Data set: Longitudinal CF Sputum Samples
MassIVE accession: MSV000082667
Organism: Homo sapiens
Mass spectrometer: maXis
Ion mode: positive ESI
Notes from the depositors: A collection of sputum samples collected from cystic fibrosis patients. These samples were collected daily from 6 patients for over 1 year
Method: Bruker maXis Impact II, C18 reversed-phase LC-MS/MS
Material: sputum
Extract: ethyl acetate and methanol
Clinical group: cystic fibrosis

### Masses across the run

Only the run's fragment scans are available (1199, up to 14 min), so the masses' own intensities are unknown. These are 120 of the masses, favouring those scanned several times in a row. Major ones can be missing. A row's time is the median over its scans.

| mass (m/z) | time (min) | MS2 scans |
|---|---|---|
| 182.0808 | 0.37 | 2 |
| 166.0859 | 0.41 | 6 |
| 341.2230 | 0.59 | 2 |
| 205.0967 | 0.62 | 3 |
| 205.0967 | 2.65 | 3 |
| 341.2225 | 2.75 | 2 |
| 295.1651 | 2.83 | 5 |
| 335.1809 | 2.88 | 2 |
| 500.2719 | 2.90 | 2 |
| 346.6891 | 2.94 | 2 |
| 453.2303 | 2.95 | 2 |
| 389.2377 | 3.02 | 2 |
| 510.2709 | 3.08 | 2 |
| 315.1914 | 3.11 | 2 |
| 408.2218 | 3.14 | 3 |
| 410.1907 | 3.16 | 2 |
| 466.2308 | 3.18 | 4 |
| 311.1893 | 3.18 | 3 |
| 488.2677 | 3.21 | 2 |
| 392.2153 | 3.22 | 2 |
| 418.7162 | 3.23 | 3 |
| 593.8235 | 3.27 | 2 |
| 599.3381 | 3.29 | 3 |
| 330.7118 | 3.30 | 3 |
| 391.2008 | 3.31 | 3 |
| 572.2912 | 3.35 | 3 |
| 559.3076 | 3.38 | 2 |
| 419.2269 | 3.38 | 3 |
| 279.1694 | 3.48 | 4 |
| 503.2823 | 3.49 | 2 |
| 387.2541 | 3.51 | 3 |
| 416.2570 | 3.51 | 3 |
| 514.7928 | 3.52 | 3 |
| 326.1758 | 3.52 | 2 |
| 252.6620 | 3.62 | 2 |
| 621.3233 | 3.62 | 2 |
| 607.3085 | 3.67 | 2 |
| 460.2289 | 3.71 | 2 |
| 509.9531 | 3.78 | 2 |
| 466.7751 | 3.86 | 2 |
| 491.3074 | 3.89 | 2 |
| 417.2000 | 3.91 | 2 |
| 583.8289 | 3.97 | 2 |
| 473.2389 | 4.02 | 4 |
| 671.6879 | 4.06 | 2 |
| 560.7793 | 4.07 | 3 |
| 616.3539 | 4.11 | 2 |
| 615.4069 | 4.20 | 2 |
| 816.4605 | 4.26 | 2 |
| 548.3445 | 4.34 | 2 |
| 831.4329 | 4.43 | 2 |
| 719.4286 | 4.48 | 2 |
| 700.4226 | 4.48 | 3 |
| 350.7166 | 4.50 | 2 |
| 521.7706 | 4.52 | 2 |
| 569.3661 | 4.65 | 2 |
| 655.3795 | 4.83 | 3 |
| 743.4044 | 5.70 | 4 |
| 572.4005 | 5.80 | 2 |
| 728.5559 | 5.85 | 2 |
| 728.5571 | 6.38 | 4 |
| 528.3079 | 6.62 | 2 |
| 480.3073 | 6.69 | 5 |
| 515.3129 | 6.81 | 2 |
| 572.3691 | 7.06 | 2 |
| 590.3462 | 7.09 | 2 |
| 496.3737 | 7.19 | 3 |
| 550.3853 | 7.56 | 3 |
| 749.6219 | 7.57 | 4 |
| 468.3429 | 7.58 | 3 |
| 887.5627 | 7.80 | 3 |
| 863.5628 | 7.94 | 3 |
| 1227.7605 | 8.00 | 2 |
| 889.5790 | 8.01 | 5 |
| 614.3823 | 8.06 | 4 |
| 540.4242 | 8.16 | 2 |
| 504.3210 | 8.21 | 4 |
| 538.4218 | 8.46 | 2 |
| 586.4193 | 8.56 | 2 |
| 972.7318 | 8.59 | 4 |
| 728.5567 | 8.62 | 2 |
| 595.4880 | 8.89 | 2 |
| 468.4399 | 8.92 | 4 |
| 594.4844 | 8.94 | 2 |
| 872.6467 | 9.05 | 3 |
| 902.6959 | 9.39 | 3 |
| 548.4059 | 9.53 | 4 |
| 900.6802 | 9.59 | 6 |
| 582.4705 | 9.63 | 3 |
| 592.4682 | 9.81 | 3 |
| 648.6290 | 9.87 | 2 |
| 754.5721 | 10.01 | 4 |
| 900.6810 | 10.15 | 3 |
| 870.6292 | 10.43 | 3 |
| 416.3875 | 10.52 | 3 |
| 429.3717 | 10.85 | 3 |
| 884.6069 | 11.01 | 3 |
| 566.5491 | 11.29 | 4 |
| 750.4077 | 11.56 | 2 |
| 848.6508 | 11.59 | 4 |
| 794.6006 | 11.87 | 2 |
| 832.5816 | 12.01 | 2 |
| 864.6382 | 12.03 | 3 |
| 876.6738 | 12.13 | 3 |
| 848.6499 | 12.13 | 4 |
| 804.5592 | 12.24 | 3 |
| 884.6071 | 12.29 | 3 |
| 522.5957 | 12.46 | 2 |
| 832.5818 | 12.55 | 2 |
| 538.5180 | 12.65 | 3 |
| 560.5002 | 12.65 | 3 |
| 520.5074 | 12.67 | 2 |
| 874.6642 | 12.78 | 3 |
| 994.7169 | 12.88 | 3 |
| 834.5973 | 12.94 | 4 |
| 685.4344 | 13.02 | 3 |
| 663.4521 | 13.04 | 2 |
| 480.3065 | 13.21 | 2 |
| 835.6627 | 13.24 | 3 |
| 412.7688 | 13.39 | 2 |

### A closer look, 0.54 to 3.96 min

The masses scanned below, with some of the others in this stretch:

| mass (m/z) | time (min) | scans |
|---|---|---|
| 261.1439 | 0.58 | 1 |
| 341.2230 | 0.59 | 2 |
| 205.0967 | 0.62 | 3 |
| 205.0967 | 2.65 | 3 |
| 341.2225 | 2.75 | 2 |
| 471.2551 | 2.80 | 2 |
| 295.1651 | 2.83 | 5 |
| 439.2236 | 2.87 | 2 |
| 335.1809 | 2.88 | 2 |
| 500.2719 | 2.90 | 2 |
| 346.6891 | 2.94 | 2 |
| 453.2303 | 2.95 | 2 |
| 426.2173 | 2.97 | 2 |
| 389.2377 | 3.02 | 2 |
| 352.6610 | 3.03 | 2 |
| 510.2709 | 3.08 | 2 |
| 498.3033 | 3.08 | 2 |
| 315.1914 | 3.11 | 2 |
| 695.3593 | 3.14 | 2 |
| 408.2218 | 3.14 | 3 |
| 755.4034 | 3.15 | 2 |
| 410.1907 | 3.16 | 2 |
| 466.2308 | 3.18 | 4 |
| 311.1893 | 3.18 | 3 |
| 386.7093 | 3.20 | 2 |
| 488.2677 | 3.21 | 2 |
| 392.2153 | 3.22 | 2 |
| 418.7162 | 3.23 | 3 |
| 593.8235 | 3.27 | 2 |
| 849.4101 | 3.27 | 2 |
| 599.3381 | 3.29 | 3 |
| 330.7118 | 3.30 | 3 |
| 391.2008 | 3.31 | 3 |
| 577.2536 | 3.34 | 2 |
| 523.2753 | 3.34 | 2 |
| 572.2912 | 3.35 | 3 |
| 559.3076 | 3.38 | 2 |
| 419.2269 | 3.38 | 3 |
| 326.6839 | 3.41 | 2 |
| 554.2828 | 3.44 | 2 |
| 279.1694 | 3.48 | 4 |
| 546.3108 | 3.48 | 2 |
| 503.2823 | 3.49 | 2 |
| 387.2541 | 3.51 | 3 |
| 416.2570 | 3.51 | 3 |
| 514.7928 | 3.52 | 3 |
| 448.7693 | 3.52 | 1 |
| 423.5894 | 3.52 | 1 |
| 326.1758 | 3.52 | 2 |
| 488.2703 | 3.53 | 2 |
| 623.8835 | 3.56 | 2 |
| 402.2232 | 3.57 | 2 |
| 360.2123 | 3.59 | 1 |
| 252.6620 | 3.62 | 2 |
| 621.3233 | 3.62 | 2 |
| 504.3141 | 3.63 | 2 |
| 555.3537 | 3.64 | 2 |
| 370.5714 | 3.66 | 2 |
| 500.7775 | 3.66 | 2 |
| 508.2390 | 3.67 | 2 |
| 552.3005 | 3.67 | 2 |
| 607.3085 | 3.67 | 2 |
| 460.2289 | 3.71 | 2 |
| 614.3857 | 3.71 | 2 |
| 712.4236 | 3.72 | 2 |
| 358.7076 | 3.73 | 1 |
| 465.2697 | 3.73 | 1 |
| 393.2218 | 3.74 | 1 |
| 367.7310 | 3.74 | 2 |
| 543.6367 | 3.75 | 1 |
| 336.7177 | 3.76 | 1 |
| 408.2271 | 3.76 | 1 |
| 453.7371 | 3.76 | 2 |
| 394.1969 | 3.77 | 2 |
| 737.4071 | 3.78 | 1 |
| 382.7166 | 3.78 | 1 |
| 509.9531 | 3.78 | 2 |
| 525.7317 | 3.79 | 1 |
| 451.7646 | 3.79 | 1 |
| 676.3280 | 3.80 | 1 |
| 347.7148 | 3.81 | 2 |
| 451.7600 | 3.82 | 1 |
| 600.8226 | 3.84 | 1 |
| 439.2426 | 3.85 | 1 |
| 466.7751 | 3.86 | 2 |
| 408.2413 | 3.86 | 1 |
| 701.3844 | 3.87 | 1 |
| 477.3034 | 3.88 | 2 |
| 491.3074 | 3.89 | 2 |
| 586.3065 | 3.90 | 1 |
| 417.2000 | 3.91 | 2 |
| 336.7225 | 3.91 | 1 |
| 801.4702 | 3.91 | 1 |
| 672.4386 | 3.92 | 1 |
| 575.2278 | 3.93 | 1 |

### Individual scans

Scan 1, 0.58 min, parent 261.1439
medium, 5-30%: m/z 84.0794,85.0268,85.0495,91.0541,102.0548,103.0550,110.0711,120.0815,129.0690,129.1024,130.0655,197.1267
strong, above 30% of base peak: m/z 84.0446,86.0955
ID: C11H21N2O5+; most likely C11H20N2O5 as [M+H]+. No structure assigned. Class: Carboxylic acids and derivatives.
Possible structures for C11H20N2O5 [M+H]+ (probability): Glu-Leu, CC(C)CC(NC(=O)C(N)CCC(=O)O)C(=O)O 0.06 | glutamylisoleucine, CCC(C)C(NC(=O)C(N)CCC(=O)O)C(=O)O 0.04 | none of these 0.90
Assigned peaks: m/z 84.0446 C4H6NO+ | m/z 86.0955 C5H12N+ | m/z 91.0541 C7H7+ | m/z 102.0548 C4H8NO2+ | m/z 120.0815 C8H10N+ | m/z 129.0690 C10H9+ | m/z 129.1024 C6H13N2O+ | m/z 130.0655 C9H8N+

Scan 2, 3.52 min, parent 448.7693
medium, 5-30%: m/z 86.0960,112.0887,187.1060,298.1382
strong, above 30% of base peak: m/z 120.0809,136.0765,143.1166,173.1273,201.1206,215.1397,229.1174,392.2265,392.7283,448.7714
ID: Small ions: 120.0809 C8H10N+, 86.0960 C5H12N+.

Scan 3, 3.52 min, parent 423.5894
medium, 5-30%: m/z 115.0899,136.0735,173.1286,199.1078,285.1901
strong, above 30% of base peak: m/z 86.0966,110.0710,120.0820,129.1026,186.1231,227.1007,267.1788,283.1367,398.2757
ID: Small ions: 129.1026 C6H13N2O+, 110.0710 C5H8N3+, 86.0966 C5H12N+.

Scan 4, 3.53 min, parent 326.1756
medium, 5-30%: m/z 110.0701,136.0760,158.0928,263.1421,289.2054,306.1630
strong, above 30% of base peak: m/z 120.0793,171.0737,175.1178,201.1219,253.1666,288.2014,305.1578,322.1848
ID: Small ions: 136.0760 C8H10NO+.

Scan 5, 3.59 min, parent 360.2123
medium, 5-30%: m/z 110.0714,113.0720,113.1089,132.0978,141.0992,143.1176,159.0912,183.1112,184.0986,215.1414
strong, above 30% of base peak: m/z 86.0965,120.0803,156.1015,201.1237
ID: C16H30N3O6+; most likely C16H29N3O6 as [M+H]+. No structure assigned.
Assigned peaks: m/z 86.0965 C5H12N+ | m/z 110.0714 C5H8N3+ | m/z 120.0803 C8H10N+ | m/z 143.1176 C7H15N2O+ | m/z 156.1015 C8H14NO2+ | m/z 159.0912 C10H11N2+ | m/z 184.0986 C12H12N2+• | m/z 201.1237 C9H17N2O3+ | m/z 215.1414 C13H17N3+•

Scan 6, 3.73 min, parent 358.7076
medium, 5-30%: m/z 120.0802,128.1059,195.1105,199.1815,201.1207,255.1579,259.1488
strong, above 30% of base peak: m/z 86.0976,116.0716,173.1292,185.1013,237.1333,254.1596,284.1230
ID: Small ions: 120.0802 C8H10N+.

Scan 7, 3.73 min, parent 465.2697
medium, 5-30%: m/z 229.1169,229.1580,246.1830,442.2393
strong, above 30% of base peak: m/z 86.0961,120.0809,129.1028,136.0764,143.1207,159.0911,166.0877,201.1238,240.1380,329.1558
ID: Best ion formula, uncertain: C23H37N4O6+.
Assigned peaks: m/z 86.0961 C5H12N+ | m/z 120.0809 C8H10N+ | m/z 129.1028 C6H13N2O+ | m/z 159.0911 C10H11N2+ | m/z 201.1238 C9H17N2O3+ | m/z 229.1169 C10H17N2O4+ | m/z 229.1580 C16H21O+ | m/z 240.1380 C16H18NO+ | m/z 329.1558 C14H23N3O6+•

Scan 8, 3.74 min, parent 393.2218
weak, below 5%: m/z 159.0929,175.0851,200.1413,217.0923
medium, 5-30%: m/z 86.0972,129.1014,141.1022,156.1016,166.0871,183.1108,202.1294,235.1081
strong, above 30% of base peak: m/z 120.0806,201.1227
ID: Small ions: 156.1016 C8H14NO2+, 141.1022 C7H13N2O+, 120.0806 C8H10N+.

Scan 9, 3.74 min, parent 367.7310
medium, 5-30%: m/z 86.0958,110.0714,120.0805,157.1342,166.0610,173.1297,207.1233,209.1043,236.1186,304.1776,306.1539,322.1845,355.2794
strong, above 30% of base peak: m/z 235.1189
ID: Small ions: 120.0805 C8H10N+, 86.0958 C5H12N+.

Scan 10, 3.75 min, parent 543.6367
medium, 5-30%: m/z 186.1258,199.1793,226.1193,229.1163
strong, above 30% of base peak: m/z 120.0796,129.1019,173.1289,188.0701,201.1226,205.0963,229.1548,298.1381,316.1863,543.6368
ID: Small ions: 129.1019 C6H13N2O+.

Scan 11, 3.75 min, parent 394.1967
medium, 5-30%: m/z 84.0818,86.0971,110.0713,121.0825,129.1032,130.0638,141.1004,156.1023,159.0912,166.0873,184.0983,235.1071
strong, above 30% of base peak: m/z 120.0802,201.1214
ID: C19H28N3O6+; most likely C19H27N3O6 as [M+H]+. No structure assigned. This scan alone may not settle the call.
Possible structures for C19H27N3O6 [M+H]+ (probability): Asp-Leu-Phe, CC(C)CC(NC(=O)C(N)CC(=O)O)C(=O)NC(Cc1ccccc1)C(=O)O 0.11 | Asp-Ile-Phe, CCC(C)C(NC(=O)C(N)CC(=O)O)C(=O)NC(Cc1ccccc1)C(=O)O 0.05 | Glu-Val-Phe, CC(C)C(NC(=O)C(N)CCC(=O)O)C(=O)NC(Cc1ccccc1)C(=O)O 0.03 | none of these 0.81
Assigned peaks: m/z 86.0971 C5H12N+ | m/z 110.0713 C5H8N3+ | m/z 120.0802 C8H10N+ | m/z 156.1023 C8H14NO2+ | m/z 159.0912 C10H11N2+ | m/z 184.0983 C12H12N2+• | m/z 235.1071 C12H15N2O3+

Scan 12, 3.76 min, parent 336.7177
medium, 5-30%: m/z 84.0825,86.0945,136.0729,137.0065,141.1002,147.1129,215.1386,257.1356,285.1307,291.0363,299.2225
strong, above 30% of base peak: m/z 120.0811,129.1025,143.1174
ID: Small ions: 129.1025 C6H13N2O+, 120.0811 C8H10N+.

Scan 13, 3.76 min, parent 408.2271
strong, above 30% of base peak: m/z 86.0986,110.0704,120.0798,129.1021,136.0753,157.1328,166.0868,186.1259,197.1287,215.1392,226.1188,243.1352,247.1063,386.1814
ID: Small ions: 136.0753 C8H10NO+, 129.1021 C6H13N2O+, 120.0798 C8H10N+, 110.0704 C5H8N3+.

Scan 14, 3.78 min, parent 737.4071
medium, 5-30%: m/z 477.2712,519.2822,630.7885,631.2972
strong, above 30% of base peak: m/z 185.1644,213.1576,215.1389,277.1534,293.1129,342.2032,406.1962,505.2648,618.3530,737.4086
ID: C35H57N6O11+; most likely C35H56N6O11 as [M+H]+. No structure assigned.
Assigned peaks: m/z 185.1644 C10H21N2O+ | m/z 215.1389 C10H19N2O3+ | m/z 277.1534 C15H21N2O3+ | m/z 406.1962 C20H28N3O6+ | m/z 618.3530 C34H46N6O5+•

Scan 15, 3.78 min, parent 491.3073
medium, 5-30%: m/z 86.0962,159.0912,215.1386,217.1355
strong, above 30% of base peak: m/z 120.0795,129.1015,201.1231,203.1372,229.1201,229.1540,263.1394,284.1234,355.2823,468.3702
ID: Small ions: 159.0912 C10H11N2+, 86.0962 C5H12N+.

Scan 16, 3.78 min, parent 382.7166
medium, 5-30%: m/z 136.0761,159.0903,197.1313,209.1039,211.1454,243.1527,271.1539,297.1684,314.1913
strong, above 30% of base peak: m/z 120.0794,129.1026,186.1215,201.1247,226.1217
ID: Small ions: 136.0761 C8H10NO+, 129.1026 C6H13N2O+.

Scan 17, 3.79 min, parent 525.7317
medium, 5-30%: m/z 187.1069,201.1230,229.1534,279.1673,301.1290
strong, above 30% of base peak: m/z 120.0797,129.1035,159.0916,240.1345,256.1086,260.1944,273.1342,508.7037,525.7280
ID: Precursor loses NH3 to 508.7037. Small ions: 159.0916 C10H11N2+.

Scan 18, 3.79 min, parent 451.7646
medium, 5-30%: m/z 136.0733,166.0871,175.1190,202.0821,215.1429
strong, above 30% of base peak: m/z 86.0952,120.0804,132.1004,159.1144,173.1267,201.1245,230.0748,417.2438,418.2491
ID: Small ions: 120.0804 C8H10N+.

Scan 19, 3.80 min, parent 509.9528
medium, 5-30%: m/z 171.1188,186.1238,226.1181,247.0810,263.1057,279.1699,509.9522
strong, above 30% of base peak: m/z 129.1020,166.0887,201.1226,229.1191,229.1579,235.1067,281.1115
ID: Small ions: 129.1020 C6H13N2O+.

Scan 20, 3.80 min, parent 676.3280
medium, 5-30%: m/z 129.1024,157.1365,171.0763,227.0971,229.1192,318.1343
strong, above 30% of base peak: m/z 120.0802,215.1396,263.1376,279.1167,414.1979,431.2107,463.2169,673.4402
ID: C31H46N7O10+; most likely C31H45N7O10 as [M+H]+. No structure assigned. This scan alone may not settle the call.
Assigned peaks: m/z 120.0802 C8H10N+ | m/z 129.1024 C6H13N2O+ | m/z 171.0763 C7H11N2O3+ | m/z 229.1192 C11H13N6+ | m/z 263.1376 C14H19N2O3+ | m/z 414.1979 C17H28N5O7+ | m/z 463.2169 C22H31N4O7+

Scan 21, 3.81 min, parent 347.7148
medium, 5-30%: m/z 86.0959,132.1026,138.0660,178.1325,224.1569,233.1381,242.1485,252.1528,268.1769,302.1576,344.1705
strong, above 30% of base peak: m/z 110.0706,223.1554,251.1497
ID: Small ions: 138.0660 C6H8N3O+, 110.0706 C5H8N3+, 86.0959 C5H12N+.

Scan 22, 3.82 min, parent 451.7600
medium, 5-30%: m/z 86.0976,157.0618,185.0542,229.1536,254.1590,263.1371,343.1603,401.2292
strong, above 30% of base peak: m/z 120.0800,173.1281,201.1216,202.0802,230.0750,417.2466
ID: Small ions: 173.1281 C8H17N2O2+, 120.0800 C8H10N+.

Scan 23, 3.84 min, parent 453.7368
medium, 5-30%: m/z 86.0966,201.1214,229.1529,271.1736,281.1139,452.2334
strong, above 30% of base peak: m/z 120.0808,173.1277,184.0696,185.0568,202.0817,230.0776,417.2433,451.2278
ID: Small ions: 120.0808 C8H10N+, 86.0966 C5H12N+.

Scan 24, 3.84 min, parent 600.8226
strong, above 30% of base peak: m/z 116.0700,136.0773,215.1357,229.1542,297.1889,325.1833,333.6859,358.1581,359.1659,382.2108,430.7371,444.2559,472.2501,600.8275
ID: Small ions: 116.0700 C5H10NO2+.

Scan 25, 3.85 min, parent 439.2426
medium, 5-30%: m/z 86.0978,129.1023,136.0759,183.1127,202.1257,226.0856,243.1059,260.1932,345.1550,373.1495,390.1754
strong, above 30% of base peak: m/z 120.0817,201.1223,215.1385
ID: Best ion formula, uncertain: C22H35N2O7+. This scan alone may not settle the call.
Assigned peaks: m/z 129.1023 C6H13N2O+ | m/z 136.0759 C8H10NO+ | m/z 183.1127 C9H15N2O2+ | m/z 201.1223 C9H17N2O3+ | m/z 215.1385 C10H19N2O3+ | m/z 226.0856 C14H12NO2+ | m/z 345.1550 C19H23NO5+•

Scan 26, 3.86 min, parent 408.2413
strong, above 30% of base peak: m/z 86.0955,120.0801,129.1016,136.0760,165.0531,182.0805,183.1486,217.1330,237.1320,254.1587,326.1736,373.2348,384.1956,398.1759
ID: Small ions: 136.0760 C8H10NO+, 120.0801 C8H10N+, 86.0955 C5H12N+.

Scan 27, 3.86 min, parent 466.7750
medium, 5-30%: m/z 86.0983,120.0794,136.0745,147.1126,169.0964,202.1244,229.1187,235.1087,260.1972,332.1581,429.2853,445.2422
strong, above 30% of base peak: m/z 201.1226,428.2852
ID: Small ions: 147.1126 C6H15N2O2+.

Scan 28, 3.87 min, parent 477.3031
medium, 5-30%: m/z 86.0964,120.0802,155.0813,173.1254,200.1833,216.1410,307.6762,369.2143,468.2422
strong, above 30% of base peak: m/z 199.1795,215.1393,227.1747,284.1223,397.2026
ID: Small ions: 155.0813 C7H11N2O2+, 120.0802 C8H10N+, 86.0964 C5H12N+.

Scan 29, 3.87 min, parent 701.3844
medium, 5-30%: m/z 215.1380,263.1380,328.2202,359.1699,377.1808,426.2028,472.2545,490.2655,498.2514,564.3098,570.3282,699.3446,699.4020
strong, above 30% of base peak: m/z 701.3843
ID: Ranked ion formulas (unconfirmed): C41H51F2N4O4+ 0.37; C38H52F3N4O5+ 0.20.

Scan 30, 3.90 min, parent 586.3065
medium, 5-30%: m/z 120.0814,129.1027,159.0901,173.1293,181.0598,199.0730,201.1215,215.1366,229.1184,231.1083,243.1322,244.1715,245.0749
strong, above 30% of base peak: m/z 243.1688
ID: Not annotated.

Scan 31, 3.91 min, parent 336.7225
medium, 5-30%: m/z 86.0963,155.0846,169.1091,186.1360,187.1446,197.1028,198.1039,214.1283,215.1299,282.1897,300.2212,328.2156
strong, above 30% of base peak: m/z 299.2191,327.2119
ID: Small ions: 86.0963 C5H12N+.

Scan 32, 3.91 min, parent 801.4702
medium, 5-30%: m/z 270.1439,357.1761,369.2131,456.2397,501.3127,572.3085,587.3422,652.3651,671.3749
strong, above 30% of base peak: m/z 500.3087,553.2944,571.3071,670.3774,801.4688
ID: Best ion formula, uncertain: C36H65N8O12+.
Assigned peaks: m/z 270.1439 C12H20N3O4+ | m/z 456.2397 C15H34N7O9+ | m/z 571.3071 C25H43N6O9+ | m/z 587.3422 C30H51O11+ | m/z 801.4688 precursor

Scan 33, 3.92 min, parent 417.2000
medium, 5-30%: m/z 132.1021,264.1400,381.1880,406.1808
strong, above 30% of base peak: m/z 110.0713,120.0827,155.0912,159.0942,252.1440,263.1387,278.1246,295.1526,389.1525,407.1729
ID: Small ions: 132.1021 C6H14NO2+.

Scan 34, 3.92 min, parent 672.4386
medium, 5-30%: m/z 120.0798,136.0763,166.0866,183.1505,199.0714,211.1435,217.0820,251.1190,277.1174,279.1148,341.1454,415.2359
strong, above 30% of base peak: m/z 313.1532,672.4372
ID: Small ions: 166.0866 C9H12NO2+, 120.0798 C8H10N+.

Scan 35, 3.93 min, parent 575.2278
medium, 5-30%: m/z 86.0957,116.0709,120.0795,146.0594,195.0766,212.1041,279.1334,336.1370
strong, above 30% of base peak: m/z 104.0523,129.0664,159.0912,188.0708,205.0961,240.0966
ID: C26H35N6O7S+; most likely C26H34N6O7S as [M+H]+. No structure assigned. Class: Polypeptides.
Possible structures for C26H34N6O7S [M+H]+ (probability): CSCCC(NC(=O)C(CCC(N)=O)NC(=O)C1CCC(=O)N1)C(=O)NC(Cc1c[nH]c2ccccc12)C(=O)O (in silico) 0.22 | none of these 0.78
Assigned peaks: m/z 86.0957 C5H12N+ | m/z 104.0523 C4H10NS+ | m/z 116.0709 C5H10NO2+ | m/z 120.0795 C8H10N+ | m/z 129.0664 C5H9N2O2+ | m/z 146.0594 C9H8NO+ | m/z 159.0912 C10H11N2+ | m/z 188.0708 C11H10NO2+ | m/z 195.0766 C9H11N2O3+ | m/z 205.0961 C11H13N2O2+ | m/z 240.0966 C10H14N3O4+

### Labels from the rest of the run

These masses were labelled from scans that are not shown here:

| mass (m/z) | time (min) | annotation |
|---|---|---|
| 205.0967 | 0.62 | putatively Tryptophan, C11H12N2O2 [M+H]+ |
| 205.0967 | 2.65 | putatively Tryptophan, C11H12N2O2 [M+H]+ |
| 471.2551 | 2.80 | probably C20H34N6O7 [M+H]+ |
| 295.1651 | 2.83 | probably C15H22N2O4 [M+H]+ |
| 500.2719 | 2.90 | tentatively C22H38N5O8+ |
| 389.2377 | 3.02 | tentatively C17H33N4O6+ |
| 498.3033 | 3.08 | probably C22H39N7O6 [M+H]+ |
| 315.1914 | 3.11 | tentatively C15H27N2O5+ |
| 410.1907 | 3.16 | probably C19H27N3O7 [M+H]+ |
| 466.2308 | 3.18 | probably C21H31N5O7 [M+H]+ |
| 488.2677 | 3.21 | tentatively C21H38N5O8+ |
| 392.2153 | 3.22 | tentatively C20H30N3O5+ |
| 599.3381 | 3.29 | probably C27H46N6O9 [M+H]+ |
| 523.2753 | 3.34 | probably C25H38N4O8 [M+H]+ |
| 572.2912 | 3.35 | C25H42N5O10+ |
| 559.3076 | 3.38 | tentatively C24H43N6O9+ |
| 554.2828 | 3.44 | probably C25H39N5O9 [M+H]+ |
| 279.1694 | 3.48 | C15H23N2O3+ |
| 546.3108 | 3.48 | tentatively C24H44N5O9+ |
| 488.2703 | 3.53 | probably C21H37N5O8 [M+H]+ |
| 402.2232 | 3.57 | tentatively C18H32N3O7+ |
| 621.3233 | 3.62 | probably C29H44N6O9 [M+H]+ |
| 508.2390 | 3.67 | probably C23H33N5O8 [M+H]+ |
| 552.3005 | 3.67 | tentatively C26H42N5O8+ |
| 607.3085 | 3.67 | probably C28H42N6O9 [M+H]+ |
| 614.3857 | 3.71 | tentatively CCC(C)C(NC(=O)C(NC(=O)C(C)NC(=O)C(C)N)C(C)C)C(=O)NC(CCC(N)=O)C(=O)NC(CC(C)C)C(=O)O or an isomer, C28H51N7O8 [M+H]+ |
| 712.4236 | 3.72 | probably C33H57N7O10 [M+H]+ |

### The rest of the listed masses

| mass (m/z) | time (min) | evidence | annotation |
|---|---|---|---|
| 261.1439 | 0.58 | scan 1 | probably C11H20N2O5 [M+H]+ |
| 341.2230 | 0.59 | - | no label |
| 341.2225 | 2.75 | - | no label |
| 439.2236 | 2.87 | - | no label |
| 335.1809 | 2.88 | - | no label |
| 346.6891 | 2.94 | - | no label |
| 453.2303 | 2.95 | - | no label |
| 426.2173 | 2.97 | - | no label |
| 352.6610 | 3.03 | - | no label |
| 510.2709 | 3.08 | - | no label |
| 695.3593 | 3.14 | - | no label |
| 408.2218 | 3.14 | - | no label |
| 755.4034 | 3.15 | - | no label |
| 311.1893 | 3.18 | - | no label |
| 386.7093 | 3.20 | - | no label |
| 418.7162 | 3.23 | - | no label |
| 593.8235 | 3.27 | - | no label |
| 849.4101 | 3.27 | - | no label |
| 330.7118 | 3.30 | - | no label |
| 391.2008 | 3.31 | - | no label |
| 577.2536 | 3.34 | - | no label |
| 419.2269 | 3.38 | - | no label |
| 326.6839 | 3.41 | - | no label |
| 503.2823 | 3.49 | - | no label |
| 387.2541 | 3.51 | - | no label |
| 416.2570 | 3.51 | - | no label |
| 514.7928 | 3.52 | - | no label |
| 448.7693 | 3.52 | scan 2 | no label |
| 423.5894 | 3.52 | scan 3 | no label |
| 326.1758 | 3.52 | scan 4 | no label |
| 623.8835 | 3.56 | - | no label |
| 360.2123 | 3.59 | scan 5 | probably C16H29N3O6 [M+H]+ |
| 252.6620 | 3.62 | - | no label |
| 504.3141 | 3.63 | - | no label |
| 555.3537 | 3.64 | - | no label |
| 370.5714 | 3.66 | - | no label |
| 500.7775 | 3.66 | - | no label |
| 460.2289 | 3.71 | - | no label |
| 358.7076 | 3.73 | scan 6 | no label |
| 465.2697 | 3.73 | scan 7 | tentatively C23H37N4O6+ |
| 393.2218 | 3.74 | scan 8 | no label |
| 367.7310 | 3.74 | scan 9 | no label |
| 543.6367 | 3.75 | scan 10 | no label |
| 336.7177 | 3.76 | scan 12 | no label |
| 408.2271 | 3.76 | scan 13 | no label |
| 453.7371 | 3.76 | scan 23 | no label |
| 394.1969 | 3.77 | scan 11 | probably C19H27N3O6 [M+H]+ |
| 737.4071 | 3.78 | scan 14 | probably C35H56N6O11 [M+H]+ |
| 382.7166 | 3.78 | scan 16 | no label |
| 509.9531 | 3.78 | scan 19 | no label |
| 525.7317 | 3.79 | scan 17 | no label |
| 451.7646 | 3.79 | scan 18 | no label |
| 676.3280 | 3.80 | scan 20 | probably C31H45N7O10 [M+H]+ |
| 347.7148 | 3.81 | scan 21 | no label |
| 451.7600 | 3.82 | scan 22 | no label |
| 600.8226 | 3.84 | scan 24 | no label |
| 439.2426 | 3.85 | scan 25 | tentatively C22H35N2O7+ |
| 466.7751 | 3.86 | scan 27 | no label |
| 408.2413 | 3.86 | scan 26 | no label |
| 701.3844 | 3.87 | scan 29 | no label |
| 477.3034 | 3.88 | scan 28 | no label |
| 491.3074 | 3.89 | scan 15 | no label |
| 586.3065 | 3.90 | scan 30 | no label |
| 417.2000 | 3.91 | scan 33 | no label |
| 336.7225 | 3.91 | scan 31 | no label |
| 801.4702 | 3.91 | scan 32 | tentatively C36H65N8O12+ |
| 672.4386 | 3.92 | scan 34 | no label |
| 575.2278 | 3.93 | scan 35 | probably C26H34N6O7S [M+H]+ |